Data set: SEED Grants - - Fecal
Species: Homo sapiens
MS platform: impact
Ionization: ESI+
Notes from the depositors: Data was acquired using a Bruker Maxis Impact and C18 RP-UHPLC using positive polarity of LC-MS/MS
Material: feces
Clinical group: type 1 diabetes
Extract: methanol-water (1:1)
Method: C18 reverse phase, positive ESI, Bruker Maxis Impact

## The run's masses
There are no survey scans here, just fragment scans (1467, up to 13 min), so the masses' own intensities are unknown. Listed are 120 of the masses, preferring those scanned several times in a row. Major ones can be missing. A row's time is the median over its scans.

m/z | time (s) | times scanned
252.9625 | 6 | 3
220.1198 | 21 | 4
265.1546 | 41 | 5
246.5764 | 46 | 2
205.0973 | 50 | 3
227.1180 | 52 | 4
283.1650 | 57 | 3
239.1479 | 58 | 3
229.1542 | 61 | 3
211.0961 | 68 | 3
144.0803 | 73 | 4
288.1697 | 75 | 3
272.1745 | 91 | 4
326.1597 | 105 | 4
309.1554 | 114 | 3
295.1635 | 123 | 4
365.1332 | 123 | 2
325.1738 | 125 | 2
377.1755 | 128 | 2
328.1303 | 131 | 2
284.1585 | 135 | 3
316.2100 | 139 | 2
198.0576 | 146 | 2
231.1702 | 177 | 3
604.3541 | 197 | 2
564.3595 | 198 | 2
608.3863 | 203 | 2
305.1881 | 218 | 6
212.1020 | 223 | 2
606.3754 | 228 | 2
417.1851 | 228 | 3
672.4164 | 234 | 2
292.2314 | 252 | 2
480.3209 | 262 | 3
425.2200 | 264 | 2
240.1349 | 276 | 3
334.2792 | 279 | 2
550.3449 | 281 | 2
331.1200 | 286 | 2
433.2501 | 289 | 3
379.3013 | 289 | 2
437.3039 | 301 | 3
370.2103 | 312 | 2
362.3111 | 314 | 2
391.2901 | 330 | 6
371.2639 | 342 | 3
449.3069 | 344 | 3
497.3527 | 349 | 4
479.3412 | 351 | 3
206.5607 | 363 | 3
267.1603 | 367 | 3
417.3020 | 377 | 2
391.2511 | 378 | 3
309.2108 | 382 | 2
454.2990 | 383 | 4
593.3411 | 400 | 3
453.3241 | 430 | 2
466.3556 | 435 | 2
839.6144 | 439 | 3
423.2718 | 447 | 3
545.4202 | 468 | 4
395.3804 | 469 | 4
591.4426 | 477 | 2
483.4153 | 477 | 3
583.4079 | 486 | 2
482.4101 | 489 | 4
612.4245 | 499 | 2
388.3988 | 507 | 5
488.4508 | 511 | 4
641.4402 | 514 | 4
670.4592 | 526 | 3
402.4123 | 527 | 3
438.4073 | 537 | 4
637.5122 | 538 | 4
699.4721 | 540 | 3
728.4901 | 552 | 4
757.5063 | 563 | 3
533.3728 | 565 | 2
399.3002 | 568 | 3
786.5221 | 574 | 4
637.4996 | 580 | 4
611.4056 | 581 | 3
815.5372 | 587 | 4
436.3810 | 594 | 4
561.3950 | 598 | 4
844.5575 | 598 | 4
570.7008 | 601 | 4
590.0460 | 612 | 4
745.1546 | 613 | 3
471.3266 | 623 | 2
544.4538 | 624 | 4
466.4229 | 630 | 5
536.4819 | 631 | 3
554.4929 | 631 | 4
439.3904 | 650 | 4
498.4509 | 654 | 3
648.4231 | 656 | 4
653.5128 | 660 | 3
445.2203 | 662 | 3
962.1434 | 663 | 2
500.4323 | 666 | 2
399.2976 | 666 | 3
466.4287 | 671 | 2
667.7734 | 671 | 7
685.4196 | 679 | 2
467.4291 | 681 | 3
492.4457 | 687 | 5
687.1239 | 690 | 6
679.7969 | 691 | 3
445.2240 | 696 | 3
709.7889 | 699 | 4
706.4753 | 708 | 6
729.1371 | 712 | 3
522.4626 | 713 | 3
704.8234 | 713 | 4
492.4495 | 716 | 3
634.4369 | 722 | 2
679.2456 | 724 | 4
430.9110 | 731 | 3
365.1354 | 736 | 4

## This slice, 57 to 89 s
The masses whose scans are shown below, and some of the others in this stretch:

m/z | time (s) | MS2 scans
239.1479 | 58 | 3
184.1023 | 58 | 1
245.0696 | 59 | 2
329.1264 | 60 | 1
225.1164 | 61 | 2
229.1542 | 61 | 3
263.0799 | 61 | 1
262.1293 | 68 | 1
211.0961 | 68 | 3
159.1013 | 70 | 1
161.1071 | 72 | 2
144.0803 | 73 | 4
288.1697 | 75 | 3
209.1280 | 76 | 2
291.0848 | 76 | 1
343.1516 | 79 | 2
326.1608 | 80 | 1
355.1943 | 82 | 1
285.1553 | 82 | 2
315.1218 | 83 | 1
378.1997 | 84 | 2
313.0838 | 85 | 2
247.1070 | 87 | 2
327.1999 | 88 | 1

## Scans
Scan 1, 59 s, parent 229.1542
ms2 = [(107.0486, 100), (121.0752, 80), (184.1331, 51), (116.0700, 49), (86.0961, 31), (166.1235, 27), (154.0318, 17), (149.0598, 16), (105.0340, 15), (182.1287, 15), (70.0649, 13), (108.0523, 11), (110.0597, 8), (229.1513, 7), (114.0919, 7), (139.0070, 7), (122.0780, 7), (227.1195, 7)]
Ion C11H21N2O3+, likely [M+H]+ of C11H20N2O3; structure open. Likely class: Carboxylic acids and derivatives. This scan alone may not settle the call.
Fragment ions: 70.0649: C4H8N+; 86.0961: C5H12N+; 105.0340: C7H5O+; 107.0486: C7H7O+; 110.0597: C6H8NO+; 114.0919: C6H12NO+; 116.0700: C5H10NO2+; 121.0752: C7H9N2+; 166.1235: C10H16NO+; 184.1331: C10H18NO2+

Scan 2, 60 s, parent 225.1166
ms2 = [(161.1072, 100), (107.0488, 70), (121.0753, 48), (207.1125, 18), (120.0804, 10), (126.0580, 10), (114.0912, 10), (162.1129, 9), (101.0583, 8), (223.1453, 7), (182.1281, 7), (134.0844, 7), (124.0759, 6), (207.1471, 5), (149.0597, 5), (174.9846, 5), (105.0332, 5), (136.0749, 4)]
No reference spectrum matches. Tentative formulas, best first: C10H17N4S+, score 0.08.

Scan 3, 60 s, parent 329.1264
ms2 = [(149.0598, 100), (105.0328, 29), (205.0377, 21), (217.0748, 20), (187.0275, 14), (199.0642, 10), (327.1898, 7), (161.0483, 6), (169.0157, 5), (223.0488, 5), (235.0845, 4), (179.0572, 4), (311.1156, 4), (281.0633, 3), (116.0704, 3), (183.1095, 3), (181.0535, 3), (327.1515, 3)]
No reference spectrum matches. Tentative formulas, best first: C16H17N4O4+, score 0.23.

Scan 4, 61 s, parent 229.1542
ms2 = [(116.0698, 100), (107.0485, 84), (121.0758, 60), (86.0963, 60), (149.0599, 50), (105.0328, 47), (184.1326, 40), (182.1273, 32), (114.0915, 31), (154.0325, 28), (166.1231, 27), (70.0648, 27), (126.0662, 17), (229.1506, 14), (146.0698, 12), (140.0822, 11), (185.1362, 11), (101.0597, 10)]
Ion C11H21N2O3+, likely [M+H]+ of C11H20N2O3; structure open. Likely class: Carboxylic acids and derivatives. This scan alone may not settle the call.
Ranked candidates for C11H20N2O3 [M+H]+: Leucylproline, CC(C)CC(N)C(=O)N1CCCC1C(=O)O: 0.20; CC=C(NC(=O)C(N)CC(C)C)C(=O)OC (in silico): 0.05; H-Ile-Pro-OH, CCC(C)C(N)C(=O)N1CCCC1C(=O)O: 0.04; other: 0.71
Fragment ions: 70.0648: C4H8N+; 86.0963: C5H12N+; 101.0597: C5H9O2+; 105.0328: C7H5O+; 107.0485: C7H7O+; 114.0915: C6H12NO+; 116.0698: C5H10NO2+; 121.0758: C7H9N2+; 166.1231: C10H16NO+; 184.1326: C10H18NO2+

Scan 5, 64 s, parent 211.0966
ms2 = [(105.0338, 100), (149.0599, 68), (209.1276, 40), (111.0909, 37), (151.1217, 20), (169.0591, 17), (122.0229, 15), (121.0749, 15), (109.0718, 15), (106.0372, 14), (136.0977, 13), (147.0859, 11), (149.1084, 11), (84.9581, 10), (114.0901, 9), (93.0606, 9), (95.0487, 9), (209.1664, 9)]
Best ion formula, uncertain: C11H15O4+.

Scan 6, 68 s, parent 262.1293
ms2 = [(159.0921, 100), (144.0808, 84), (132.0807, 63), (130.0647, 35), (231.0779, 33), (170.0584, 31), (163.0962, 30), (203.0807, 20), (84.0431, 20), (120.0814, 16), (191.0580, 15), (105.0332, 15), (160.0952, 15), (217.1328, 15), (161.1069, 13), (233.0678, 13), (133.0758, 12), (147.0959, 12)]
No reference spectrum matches. No confident formula.

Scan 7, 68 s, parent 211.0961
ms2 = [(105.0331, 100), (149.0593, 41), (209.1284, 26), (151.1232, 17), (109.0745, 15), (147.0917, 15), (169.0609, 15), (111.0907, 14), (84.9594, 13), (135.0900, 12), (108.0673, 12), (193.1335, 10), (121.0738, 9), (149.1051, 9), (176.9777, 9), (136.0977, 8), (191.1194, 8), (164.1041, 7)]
Best ion formula, uncertain: C11H15O4+.
Ranked candidates for C11H14O4 [M+H]+: 2-(2-Hydroxyethoxy)ethyl benzoate, O=C(OCCOCCO)c1ccccc1: 0.34; other: 0.66
Fragment ions: 105.0331: C7H5O+; 149.0593: C9H9O2+

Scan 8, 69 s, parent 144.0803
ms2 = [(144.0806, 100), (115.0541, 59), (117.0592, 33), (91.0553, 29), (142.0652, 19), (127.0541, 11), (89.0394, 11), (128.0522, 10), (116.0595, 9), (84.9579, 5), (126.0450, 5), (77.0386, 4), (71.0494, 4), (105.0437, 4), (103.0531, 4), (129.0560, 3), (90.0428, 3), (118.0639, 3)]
Composition C10H10N+; not identified further. Likely class: Indoles and derivatives.
Fragment ions: 77.0386: C6H5+; 89.0394: C7H5+; 91.0553: C7H7+; 103.0531: C8H7+; 115.0541: C9H7+; 127.0541: C10H7+; 144.0806: precursor

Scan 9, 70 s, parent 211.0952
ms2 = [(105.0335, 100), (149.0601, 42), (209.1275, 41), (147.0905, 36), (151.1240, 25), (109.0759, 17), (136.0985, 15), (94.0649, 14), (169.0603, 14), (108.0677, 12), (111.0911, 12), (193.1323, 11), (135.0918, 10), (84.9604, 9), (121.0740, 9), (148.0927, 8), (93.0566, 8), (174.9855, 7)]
Composition C11H15O4+; not identified further. This scan alone may not settle the call. Some main peaks are unassigned, so the spectrum may be mixed.

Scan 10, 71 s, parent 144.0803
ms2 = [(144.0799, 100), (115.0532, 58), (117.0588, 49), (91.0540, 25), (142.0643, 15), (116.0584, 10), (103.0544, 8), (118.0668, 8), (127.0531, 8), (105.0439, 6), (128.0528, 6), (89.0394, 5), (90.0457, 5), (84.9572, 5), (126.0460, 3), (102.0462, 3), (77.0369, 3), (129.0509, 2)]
Composition C10H10N+; not identified further. Likely class: Indoles and derivatives.
Fragment ions: 77.0369: C6H5+; 89.0394: C7H5+; 91.0540: C7H7+; 103.0544: C8H7+; 115.0532: C9H7+; 118.0668: C8H8N+; 127.0531: C10H7+; 144.0799: precursor

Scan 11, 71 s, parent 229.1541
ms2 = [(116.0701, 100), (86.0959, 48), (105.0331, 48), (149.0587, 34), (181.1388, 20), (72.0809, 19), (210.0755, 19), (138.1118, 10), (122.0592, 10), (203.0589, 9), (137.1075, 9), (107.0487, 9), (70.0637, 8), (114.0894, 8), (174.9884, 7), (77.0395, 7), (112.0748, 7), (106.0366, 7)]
Ion C11H21N2O3+, likely [M+H]+ of C11H20N2O3; structure open. Likely class: Carboxylic acids and derivatives.
Ranked candidates for C11H20N2O3 [M+H]+: H-Ile-Pro-OH, CCC(C)C(N)C(=O)N1CCCC1C(=O)O: 0.07; Leucylproline, CC(C)CC(N)C(=O)N1CCCC1C(=O)O: 0.04; other: 0.89
Fragment ions: 70.0637: C4H8N+; 72.0809: C4H10N+; 77.0395: C6H5+; 86.0959: C5H12N+; 105.0331: C7H5O+; 107.0487: C7H7O+; 112.0748: C6H10NO+; 116.0701: C5H10NO2+; 122.0592: C7H8NO+; 137.1075: C8H13N2+

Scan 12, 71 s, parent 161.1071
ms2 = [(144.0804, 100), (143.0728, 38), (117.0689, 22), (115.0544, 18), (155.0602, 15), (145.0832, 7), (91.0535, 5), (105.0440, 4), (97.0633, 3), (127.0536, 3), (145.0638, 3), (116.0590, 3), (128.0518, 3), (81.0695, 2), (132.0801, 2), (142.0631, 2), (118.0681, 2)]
Likely Tryptamine, NCCc1c[nH]c2ccccc12 (C10H12N2, [M+H]+). Likely class: Indoles and derivatives.
Ranked candidates for C10H12N2 [M+H]+: Tryptamine, NCCc1c[nH]c2ccccc12: 0.83; other: 0.17
Fragment ions: 91.0535: C7H7+; 105.0440: C6H5N2+; 115.0544: C9H7+; 117.0689: C9H9+; 144.0804: C10H10N+

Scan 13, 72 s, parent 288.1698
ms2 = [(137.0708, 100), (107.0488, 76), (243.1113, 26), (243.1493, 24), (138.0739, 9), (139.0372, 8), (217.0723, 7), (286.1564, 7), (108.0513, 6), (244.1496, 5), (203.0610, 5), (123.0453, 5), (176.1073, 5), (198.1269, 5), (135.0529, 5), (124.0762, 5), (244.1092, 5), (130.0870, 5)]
Best ion formula, uncertain: C16H22N3O2+.
Fragment ions: 107.0488: C7H7O+; 123.0453: C7H7O2+; 124.0762: C7H10NO+; 130.0870: C6H12NO2+; 137.0708: C7H9N2O+; 176.1073: C11H14NO+; 198.1269: C14H16N+; 243.1113: C14H15N2O2+; 243.1493: C15H19N2O+; 244.1092: C13H14N3O2+

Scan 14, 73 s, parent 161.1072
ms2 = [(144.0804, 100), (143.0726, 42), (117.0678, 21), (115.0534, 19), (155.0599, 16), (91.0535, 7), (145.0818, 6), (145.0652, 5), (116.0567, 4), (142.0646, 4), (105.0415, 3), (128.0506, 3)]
Likely Tryptamine, NCCc1c[nH]c2ccccc12 (C10H12N2, [M+H]+). Likely class: Indoles and derivatives.
Ranked candidates for C10H12N2 [M+H]+: Tryptamine, NCCc1c[nH]c2ccccc12: 0.83; other: 0.17
Fragment ions: 91.0535: C7H7+; 115.0534: C9H7+; 144.0804: C10H10N+

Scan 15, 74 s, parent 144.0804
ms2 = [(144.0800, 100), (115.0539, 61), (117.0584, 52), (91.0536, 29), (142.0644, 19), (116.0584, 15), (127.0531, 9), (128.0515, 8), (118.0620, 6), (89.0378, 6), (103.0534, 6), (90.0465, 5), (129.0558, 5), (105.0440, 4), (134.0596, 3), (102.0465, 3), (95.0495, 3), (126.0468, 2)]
Elutes with scan 12, and the two masses fit one molecule, C10H12N2, as [M+H]+ there and [M+H-NH3]+ here. The ion is then C10H10N+.
Fragment ions: 89.0378: C7H5+; 91.0536: C7H7+; 103.0534: C8H7+; 115.0539: C9H7+; 127.0531: C10H7+; 144.0800: precursor

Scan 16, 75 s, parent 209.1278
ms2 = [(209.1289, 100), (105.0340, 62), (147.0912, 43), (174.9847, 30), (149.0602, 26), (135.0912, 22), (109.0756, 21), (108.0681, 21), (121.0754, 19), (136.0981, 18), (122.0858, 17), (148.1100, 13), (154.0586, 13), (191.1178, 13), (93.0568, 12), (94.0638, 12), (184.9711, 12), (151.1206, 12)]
Composition C11H17N2O2+; not identified further.
Fragment ions: 94.0638: C6H8N+; 105.0340: C7H5O+; 109.0756: C6H9N2+; 121.0754: C7H9N2+; 135.0912: C8H11N2+; 147.0912: C9H11N2+; 149.0602: C9H9O2+; 191.1178: C11H15N2O+; 209.1289: precursor

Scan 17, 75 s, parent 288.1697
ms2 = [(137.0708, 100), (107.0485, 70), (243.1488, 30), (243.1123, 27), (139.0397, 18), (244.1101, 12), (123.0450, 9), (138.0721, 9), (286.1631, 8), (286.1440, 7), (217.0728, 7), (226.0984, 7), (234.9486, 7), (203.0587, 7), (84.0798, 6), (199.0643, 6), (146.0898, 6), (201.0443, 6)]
Best ion formula, uncertain: C16H22N3O2+.
Fragment ions: 84.0798: C5H10N+; 107.0485: C7H7O+; 123.0450: C7H7O2+; 137.0708: C7H9N2O+; 226.0984: C13H12N3O+; 243.1123: C14H15N2O2+; 243.1488: C15H19N2O+; 244.1101: C13H14N3O2+

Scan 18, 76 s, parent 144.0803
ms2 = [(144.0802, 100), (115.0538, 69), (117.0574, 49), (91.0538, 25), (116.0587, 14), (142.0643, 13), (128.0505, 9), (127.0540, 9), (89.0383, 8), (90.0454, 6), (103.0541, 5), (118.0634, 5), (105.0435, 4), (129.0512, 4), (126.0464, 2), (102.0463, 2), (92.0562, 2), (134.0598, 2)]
Appears at about the same time as scan 12, and together they fit one molecule, C10H12N2, as [M+H]+ there and [M+H-NH3]+ here. The ion is then C10H10N+.
Fragment ions: 89.0383: C7H5+; 91.0538: C7H7+; 103.0541: C8H7+; 115.0538: C9H7+; 127.0540: C10H7+; 128.0505: C9H6N+; 144.0802: precursor

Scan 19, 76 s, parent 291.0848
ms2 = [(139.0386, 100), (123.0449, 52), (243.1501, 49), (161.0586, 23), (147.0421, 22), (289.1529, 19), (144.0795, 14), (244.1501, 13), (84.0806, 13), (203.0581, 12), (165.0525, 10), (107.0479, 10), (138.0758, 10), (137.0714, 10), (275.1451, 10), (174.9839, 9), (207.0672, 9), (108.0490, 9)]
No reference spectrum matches. No confident formula. Small ions: 84.0806 C5H10N+.

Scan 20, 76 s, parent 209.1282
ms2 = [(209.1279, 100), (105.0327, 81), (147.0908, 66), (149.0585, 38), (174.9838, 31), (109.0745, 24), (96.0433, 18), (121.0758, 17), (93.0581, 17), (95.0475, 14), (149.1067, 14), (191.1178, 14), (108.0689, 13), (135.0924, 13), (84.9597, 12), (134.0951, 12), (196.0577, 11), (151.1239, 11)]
Composition C11H17N2O2+; not identified further.
Fragment ions: 95.0475: C6H7O+; 96.0433: C5H6NO+; 105.0327: C7H5O+; 109.0745: C6H9N2+; 121.0758: C7H9N2+; 134.0951: C9H12N+; 135.0924: C8H11N2+; 147.0908: C9H11N2+; 149.0585: C9H9O2+; 149.1067: C9H13N2+; 151.1239: C9H15N2+; 191.1178: C11H15N2O+; 209.1279: precursor

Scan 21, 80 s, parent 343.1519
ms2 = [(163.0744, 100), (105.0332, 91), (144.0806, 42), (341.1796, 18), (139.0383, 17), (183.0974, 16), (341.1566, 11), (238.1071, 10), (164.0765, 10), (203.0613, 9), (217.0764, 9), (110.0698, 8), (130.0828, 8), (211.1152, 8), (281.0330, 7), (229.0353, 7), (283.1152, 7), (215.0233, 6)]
Tentatively Di(propylene glycol) dibenzoate, CC(COCC(C)OC(=O)c1ccccc1)OC(=O)c1ccccc1 or a related isomer (C20H22O5, [M+H]+).
Ranked candidates for C20H22O5 [M+H]+: Di(propylene glycol) dibenzoate, CC(COCC(C)OC(=O)c1ccccc1)OC(=O)c1ccccc1: 0.44; 2-(2-benzoyloxypropoxy)propyl benzoate, CC(COC(=O)c1ccccc1)OCC(C)OC(=O)c1ccccc1: 0.08; 3-(3-benzoyloxypropoxy)propyl benzoate, O=C(OCCCOCCCOC(=O)c1ccccc1)c1ccccc1: 0.03; other: 0.45
Fragment ions: 105.0332: C7H5O+; 139.0383: C7H7O3+; 163.0744: C10H11O2+

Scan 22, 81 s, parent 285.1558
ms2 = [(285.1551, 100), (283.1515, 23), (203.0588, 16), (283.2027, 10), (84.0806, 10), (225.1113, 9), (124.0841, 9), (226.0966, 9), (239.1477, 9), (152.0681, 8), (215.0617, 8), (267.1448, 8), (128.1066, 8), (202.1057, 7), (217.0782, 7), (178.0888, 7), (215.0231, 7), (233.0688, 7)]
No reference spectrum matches. No confident formula. Mass differences fit H2O to 267.1448, CH2O2 to 239.1477. Small ions: 84.0806 C5H10N+. Often a marker: 84.0806 (lysine or pipecolate immonium); isomers are possible.

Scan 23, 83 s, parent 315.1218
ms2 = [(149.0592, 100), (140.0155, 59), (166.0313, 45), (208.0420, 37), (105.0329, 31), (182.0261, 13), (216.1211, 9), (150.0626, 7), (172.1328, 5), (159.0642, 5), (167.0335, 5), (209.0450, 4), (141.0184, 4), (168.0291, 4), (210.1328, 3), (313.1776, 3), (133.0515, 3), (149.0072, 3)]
Tentatively Diethylene glycol dibenzoate, O=C(OCCOCCOC(=O)c1ccccc1)c1ccccc1 (C18H18O5, [M+H]+). Some main peaks are unassigned, so the spectrum may be mixed.

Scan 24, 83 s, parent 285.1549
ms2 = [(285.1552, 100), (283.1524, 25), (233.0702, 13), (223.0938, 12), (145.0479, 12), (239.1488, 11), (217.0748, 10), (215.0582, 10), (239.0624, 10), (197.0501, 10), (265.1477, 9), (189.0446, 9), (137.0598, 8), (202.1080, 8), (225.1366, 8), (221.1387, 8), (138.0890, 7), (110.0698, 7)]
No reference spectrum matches. No confident formula. Mass differences fit HF to 265.1477, CH2O2 to 239.1488, CH2O2 + H2O to 221.1387.

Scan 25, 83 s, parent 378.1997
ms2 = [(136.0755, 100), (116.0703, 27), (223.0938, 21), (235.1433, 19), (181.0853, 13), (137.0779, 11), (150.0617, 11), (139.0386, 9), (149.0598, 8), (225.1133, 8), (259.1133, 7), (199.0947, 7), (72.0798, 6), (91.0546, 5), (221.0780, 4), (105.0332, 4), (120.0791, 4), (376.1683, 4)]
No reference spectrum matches. No confident formula. Small ions: 116.0703 C5H10NO2+, 72.0798 C4H10N+.

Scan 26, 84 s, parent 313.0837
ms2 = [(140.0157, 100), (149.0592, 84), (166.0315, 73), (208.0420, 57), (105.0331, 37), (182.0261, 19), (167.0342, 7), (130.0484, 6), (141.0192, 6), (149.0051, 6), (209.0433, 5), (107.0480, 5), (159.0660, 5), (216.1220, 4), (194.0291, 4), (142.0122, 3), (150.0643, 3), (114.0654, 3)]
Likely Acetaminophen mercapturate, CC(=O)Nc1ccc(O)c(SCC(NC(C)=O)C(=O)O)c1 (C13H16N2O5S, [M+H]+). Likely class: Carboxylic acids and derivatives.
Ranked candidates for C13H16N2O5S [M+H]+: Acetaminophen mercapturate, CC(=O)Nc1ccc(O)c(SCC(NC(C)=O)C(=O)O)c1: 0.73; other: 0.27
Fragment ions: 105.0331: C7H5O+; 107.0480: C7H7O+; 130.0484: C5H8NO3+ (*CC(NC(C)=O)C(=O)O); 140.0157: C6H6NOS+; 149.0051: C8H5OS+; 149.0592: C9H9O2+; 159.0660: C7H11O4+; 166.0315: C8H8NOS+; 182.0261: C8H8NO2S+ (*Sc1cc(NC(C)=O)ccc1O); 208.0420: C10H10NO2S+

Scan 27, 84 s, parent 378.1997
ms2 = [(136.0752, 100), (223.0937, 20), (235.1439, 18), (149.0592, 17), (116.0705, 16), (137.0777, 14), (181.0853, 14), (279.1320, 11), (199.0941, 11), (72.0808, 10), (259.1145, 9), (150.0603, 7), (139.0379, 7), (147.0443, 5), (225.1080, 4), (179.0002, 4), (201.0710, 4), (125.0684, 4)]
Best ion formula, uncertain: C19H28N3O5+. This spectrum alone may not be enough to confirm it.
Ranked candidates for C19H27N3O5 [M+H]+: Val-Tyr-Pro, CC(C)C(N)C(=O)NC(Cc1ccc(O)cc1)C(=O)N1CCCC1C(=O)O: 0.12; Tyr-Val-Pro, CC(C)C(NC(=O)C(N)Cc1ccc(O)cc1)C(=O)N1CCCC1C(=O)O: 0.09; other: 0.79
Fragment ions: 72.0808: C4H10N+; 116.0705: C5H10NO2+; 136.0752: C8H10NO+; 139.0379: C7H7O3+; 147.0443: C9H7O2+; 149.0592: C9H9O2+; 181.0853: C10H13O3+; 201.0710: C16H9+; 235.1439: C13H19N2O2+; 279.1320: C14H19N2O4+

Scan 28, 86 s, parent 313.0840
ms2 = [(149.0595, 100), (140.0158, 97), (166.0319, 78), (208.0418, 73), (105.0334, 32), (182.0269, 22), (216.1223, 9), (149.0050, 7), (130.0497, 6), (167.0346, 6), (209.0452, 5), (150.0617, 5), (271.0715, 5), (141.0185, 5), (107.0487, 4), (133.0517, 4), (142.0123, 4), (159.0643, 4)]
Likely Acetaminophen mercapturate, CC(=O)Nc1ccc(O)c(SCC(NC(C)=O)C(=O)O)c1 (C13H16N2O5S, [M+H]+).
Ranked candidates for C13H16N2O5S [M+H]+: Acetaminophen mercapturate, CC(=O)Nc1ccc(O)c(SCC(NC(C)=O)C(=O)O)c1: 0.73; other: 0.27
Fragment ions: 105.0334: C7H5O+; 107.0487: C7H7O+; 130.0497: C5H8NO3+ (*CC(NC(C)=O)C(=O)O); 140.0158: C6H6NOS+; 142.0123: C5H4NO4+; 149.0050: C8H5OS+; 149.0595: C9H9O2+; 159.0643: C7H11O4+; 166.0319: C8H8NOS+; 182.0269: C8H8NO2S+ (*Sc1cc(NC(C)=O)ccc1O); 208.0418: C10H10NO2S+; 271.0715: C11H15N2O4S+

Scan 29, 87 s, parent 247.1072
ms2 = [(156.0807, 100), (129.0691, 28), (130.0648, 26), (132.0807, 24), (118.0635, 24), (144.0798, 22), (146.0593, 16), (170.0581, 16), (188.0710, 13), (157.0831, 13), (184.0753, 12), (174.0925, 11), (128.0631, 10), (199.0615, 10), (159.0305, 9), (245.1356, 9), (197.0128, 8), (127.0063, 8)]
Ion C13H15N2O3+, likely [M+H]+ of C13H14N2O3; structure open.
Ranked candidates for C13H14N2O3 [M+H]+: O=C(O)C1Cc2c([nH]c3ccccc23)C(CO)N1: 0.38; 3-(2-acetyl-1H-indol-3-yl)-2-aminopropanoic acid, CC(=O)c1[nH]c2ccccc2c1CC(N)C(=O)O: 0.04; 3-(3-acetylindol-3-yl)-2-aminopropanoic acid, CC(=O)C1(CC(N)C(=O)O)C=Nc2ccccc21: 0.03; other: 0.55
Fragment ions: 118.0635: C8H8N+; 129.0691: C10H9+; 130.0648: C9H8N+; 132.0807: C9H10N+; 144.0798: C10H10N+; 146.0593: C9H8NO+; 156.0807: C11H10N+; 170.0581: C11H8NO+; 174.0925: C11H12NO+; 184.0753: C12H10NO+; 188.0710: C11H10NO2+

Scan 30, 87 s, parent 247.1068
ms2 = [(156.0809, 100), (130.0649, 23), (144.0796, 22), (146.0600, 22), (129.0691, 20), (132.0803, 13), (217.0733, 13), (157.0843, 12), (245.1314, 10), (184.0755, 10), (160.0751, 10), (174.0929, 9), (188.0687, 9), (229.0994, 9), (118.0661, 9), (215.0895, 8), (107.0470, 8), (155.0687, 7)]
Ion C13H15N2O3+, likely [M+H]+ of C13H14N2O3; structure open.
Ranked candidates for C13H14N2O3 [M+H]+: O=C(O)C1Cc2c([nH]c3ccccc23)C(CO)N1: 0.38; 3-(2-acetyl-1H-indol-3-yl)-2-aminopropanoic acid, CC(=O)c1[nH]c2ccccc2c1CC(N)C(=O)O: 0.04; 3-(3-acetylindol-3-yl)-2-aminopropanoic acid, CC(=O)C1(CC(N)C(=O)O)C=Nc2ccccc21: 0.03; other: 0.55
Fragment ions: 118.0661: C8H8N+; 129.0691: C10H9+; 130.0649: C9H8N+; 132.0803: C9H10N+; 144.0796: C10H10N+; 146.0600: C9H8NO+; 155.0687: C8H11O3+; 156.0809: C11H10N+; 160.0751: C10H10NO+; 174.0929: C11H12NO+; 184.0755: C12H10NO+; 188.0687: C11H10NO2+; 229.0994: C13H13N2O2+

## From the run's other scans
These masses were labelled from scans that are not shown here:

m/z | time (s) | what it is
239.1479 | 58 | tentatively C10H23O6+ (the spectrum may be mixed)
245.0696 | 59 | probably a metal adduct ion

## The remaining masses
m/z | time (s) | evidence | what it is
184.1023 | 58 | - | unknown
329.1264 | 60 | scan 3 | unknown
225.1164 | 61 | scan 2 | unknown
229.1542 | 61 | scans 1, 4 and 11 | probably C11H20N2O3 [M+H]+
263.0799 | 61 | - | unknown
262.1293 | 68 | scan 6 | unknown
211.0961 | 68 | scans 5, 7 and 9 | tentatively C11H15O4+
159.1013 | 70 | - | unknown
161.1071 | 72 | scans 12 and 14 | likely Tryptamine, C10H12N2 [M+H]+
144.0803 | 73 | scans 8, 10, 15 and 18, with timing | probably [M+H-NH3]+ of the molecule that gives 161.1071 (likely Tryptamine)
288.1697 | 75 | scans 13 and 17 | tentatively C16H22N3O2+
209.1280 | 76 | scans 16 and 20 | C11H17N2O2+
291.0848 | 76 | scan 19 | unknown
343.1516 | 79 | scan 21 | tentatively Di(propylene glycol) dibenzoate or an isomer, C20H22O5 [M+H]+, usually a lab contaminant
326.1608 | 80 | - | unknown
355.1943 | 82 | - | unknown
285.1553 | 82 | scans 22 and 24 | unknown
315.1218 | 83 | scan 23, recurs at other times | tentatively Diethylene glycol dibenzoate, C18H18O5 [M+H]+ (the spectrum may be mixed), usually a lab contaminant (perhaps background, or a peak's tail)
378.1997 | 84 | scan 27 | tentatively C19H28N3O5+
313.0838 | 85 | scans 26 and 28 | likely Acetaminophen mercapturate, C13H16N2O5S [M+H]+
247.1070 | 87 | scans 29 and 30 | probably C13H14N2O3 [M+H]+
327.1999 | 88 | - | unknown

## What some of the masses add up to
- At 72 s, 2 masses probably come from one molecule, likely Tryptamine (C10H12N2): 161.1071 [M+H]+ and 144.0803 [M+H-NH3]+.